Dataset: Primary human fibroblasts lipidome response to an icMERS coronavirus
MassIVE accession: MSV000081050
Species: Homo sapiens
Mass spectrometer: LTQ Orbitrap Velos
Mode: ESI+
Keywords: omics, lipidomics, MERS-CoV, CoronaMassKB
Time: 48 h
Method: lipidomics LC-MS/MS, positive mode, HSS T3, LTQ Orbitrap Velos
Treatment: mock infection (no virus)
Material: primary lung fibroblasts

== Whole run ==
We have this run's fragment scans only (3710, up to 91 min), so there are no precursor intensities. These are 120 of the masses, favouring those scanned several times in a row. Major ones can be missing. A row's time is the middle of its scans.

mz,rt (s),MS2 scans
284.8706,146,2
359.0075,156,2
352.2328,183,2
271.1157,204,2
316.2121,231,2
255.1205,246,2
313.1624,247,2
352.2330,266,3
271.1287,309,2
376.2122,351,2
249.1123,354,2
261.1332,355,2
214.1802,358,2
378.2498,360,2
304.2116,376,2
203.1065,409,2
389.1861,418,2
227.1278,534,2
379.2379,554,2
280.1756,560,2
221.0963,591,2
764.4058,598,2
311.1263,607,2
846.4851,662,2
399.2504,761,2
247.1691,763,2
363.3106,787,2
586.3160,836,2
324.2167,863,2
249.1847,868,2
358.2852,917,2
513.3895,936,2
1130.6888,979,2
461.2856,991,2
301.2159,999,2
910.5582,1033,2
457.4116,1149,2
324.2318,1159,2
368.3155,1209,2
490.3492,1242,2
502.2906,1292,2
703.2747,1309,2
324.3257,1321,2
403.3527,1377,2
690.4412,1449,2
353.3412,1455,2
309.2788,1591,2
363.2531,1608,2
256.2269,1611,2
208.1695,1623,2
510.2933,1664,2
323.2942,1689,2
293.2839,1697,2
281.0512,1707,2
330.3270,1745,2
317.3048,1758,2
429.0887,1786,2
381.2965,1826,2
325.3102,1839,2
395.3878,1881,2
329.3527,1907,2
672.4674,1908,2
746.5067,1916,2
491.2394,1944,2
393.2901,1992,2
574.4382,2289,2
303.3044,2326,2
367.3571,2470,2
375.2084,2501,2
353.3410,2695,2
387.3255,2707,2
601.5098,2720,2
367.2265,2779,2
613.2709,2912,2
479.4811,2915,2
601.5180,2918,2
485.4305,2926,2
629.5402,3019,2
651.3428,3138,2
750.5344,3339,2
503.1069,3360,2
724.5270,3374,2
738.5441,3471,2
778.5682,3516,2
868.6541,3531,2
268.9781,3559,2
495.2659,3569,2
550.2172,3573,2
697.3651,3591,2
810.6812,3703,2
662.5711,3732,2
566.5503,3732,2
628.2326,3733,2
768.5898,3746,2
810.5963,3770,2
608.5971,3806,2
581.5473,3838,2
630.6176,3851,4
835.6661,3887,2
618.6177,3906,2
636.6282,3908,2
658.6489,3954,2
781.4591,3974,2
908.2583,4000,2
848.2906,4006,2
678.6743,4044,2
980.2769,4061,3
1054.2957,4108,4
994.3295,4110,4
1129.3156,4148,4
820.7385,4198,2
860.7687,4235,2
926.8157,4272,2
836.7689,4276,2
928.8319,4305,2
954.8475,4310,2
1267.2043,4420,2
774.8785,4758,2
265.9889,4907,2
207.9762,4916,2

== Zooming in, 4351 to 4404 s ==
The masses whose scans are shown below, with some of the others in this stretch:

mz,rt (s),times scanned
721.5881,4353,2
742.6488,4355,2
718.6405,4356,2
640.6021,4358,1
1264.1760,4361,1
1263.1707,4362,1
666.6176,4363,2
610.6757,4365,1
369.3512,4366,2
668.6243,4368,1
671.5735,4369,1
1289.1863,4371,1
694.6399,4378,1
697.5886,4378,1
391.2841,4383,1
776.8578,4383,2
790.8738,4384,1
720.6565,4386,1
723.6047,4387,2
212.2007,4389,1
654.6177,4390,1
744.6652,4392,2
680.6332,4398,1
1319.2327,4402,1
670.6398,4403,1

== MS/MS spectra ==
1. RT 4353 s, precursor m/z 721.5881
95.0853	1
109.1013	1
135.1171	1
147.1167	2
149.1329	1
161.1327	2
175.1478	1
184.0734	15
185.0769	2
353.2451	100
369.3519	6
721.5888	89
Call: A weak lead: CE 22:5, C49H78O2, [M+Na]+.
Annotated peaks:
- 353.2451 C22H34NaO2+
- 369.3519 C27H45+
- 721.5888 precursor

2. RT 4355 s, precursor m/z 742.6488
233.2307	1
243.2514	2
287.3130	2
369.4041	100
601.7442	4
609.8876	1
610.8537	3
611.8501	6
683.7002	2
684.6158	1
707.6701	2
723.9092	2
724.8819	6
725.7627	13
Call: Best ion formula, uncertain: C51H84NO2+. This scan alone may not settle the call. Much of the strong signal is not assigned to this ion.

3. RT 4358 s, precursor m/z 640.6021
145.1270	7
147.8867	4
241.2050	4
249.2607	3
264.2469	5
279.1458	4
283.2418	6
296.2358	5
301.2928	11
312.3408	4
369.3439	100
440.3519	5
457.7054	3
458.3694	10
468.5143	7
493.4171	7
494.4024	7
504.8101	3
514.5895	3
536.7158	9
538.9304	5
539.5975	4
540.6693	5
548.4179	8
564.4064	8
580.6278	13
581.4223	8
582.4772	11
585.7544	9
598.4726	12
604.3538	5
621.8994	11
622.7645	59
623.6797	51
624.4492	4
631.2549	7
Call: Best ion formula, uncertain: C43H78NO2+. Much of the strong signal is not assigned to this ion.

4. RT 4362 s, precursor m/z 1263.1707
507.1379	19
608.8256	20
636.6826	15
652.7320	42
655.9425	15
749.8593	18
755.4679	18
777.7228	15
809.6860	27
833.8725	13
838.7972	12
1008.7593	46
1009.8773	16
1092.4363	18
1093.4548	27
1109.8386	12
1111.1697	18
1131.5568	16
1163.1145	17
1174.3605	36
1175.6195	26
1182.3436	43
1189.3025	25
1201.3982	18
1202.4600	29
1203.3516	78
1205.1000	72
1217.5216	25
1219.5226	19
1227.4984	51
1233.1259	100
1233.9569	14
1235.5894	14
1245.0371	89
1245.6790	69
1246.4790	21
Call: Best ion formula, uncertain: C86H152NO4+. This ion alone may not settle the call.

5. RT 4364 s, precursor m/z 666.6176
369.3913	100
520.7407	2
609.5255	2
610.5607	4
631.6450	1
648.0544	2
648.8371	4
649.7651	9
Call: Composition C45H80NO2+; not identified further. This scan alone may not settle the call. Much of the strong signal is not assigned to this ion.

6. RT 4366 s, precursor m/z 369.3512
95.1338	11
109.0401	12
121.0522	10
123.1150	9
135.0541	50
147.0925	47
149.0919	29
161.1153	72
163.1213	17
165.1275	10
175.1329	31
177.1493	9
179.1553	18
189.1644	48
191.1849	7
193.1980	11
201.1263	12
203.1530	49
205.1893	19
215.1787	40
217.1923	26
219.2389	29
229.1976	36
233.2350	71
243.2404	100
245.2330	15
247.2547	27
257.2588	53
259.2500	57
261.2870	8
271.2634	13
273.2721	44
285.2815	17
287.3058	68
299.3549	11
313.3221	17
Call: Composition C27H45+; not identified further. This scan alone may not settle the call. Much of the strong signal is not assigned to this ion.

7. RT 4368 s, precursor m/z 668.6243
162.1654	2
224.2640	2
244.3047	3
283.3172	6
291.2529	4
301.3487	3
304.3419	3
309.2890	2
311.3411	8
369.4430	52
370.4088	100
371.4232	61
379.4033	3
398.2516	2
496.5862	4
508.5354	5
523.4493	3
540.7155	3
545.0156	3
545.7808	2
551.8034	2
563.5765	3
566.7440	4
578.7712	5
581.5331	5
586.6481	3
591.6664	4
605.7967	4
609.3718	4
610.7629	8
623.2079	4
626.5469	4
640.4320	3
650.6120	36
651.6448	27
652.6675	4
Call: Best ion formula, uncertain: C45H80NO2+. What was isolated is the M+2 isotope of that ion.

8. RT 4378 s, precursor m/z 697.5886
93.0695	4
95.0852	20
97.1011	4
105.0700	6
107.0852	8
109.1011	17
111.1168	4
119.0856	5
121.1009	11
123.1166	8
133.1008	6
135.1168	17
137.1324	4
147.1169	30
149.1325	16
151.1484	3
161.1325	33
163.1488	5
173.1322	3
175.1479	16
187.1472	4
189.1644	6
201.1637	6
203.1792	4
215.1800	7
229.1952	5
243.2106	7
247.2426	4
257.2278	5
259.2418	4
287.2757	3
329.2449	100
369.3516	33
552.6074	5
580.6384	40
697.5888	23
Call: Ion C47H78NaO2+, likely [M+Na]+ of C47H78O2; structure open. Likely class: Steroids and steroid derivatives.
Annotated peaks:
- 93.0695 C7H9+
- 95.0852 C7H11+
- 97.1011 C7H13+
- 105.0700 C8H9+
- 107.0852 C8H11+
- 109.1011 C8H13+
- 111.1168 C8H15+
- 119.0856 C9H11+
- 121.1009 C9H13+
- 123.1166 C9H15+
- 133.1008 C10H13+
- 135.1168 C10H15+
- 137.1324 C10H17+
- 147.1169 C11H15+
- 149.1325 C11H17+
- 161.1325 C12H17+
- 163.1488 C12H19+
- 175.1479 C13H19+
- 189.1644 C14H21+
- 201.1637 C15H21+
- 203.1792 C15H23+
- 215.1800 C16H23+
- 229.1952 C17H25+
- 243.2106 C18H27+
- 329.2449 C20H34NaO2+
- 369.3516 C27H45+
- 697.5888 precursor

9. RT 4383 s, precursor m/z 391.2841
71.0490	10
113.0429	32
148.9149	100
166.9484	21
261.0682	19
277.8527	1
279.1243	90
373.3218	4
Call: Best ion formula, uncertain: C24H39O4+. This scan alone may not settle the call. Much of the strong signal is not assigned to this ion.

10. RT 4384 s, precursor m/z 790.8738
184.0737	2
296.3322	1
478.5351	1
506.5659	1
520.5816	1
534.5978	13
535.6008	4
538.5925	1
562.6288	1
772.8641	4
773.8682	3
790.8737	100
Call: Tentatively N,N-dioctadecyloctadecan-1-amine oxide, CCCCCCCCCCCCCCCCCC[N+]([O-])(CCCCCCCCCCCCCCCCCC)CCCCCCCCCCCCCCCCCC or a related isomer (C54H111NO, [M+H]+).
Annotated peaks:
- 296.3322 C20H42N+
- 478.5351 C33H68N+
- 506.5659 C35H72N+
- 520.5816 C36H74N+
- 534.5978 C37H76N+
- 538.5925 C36H76NO+
- 562.6288 C39H80N+
- 772.8641 C54H110N+ (H2O lost)
- 790.8737 precursor

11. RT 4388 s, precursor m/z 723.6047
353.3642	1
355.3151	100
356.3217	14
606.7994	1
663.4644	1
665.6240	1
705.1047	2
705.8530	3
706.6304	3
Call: Best ion formula, uncertain: C49H80NaO2+. This scan alone may not settle the call. Much of the strong signal is not assigned to this ion.

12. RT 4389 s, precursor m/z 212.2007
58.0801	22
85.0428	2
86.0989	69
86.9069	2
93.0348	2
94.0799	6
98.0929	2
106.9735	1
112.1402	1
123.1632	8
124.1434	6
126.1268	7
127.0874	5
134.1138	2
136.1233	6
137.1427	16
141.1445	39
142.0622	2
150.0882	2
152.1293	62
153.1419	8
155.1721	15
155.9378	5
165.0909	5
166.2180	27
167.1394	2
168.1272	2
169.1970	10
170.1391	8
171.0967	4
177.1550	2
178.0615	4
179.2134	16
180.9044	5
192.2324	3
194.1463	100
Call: Best ion formula, uncertain: C13H26NO+. Much of the strong signal is not assigned to this ion.

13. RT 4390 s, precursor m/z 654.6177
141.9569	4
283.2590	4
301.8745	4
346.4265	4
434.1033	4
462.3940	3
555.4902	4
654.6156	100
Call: Best ion formula, uncertain: C44H80NO2+. This scan alone may not settle the call.

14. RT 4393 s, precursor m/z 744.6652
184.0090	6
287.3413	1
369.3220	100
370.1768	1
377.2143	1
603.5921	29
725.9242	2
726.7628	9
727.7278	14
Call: Best ion formula, uncertain: C51H86NO2+. This scan alone may not settle the call. Much of the strong signal is not assigned to this ion.

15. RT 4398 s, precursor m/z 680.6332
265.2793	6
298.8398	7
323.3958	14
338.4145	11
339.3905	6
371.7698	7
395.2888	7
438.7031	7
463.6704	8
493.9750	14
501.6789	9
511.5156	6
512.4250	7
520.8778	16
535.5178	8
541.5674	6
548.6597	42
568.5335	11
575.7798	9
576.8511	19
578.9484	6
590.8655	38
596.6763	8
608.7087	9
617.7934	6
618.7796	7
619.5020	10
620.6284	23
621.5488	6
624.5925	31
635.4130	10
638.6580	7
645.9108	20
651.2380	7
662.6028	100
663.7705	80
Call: Best ion formula, uncertain: C46H82NO2+. This scan alone may not settle the call.

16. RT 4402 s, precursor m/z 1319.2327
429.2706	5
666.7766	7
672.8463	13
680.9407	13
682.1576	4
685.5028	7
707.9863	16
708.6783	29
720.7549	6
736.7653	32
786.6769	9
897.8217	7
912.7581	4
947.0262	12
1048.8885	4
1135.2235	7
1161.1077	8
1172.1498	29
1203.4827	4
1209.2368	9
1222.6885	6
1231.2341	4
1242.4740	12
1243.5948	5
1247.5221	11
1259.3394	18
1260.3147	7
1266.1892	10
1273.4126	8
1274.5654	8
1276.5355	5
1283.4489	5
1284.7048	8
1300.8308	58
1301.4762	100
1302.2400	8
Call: Best ion formula, uncertain: C90H160NO4+. This ion alone may not settle the call.

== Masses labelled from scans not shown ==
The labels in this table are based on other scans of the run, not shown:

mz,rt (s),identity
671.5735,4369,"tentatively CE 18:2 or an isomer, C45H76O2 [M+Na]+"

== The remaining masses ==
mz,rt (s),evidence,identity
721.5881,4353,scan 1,"tentatively CE 22:5, C49H78O2 [M+Na]+"
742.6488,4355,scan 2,tentatively C51H84NO2+ (the spectrum may be mixed)
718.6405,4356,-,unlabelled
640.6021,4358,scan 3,tentatively C43H78NO2+ (the spectrum may be mixed)
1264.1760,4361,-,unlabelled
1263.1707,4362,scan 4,tentatively C86H152NO4+
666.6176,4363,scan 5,probably C45H80NO2+ (the spectrum may be mixed)
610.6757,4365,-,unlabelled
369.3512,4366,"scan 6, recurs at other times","probably C27H45+ (the spectrum may be mixed) (perhaps background, or a peak's tail)"
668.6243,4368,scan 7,perhaps an isotope peak of C45H80NO2+
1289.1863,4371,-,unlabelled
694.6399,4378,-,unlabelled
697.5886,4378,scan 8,probably C47H78O2 [M+Na]+
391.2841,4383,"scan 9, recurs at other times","tentatively C24H39O4+ (the spectrum may be mixed) (perhaps background, or a peak's tail)"
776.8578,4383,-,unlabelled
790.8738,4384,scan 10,"tentatively N,N-dioctadecyloctadecan-1-amine oxide or an isomer, C54H111NO [M+H]+, usually a lab contaminant"
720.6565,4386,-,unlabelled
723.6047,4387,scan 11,tentatively C49H80NaO2+ (the spectrum may be mixed)
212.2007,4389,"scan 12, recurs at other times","tentatively C13H26NO+ (the spectrum may be mixed) (perhaps background, or a peak's tail)"
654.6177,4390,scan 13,tentatively C44H80NO2+
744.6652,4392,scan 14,tentatively C51H86NO2+ (the spectrum may be mixed)
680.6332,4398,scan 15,tentatively C46H82NO2+
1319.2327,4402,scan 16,tentatively C90H160NO4+
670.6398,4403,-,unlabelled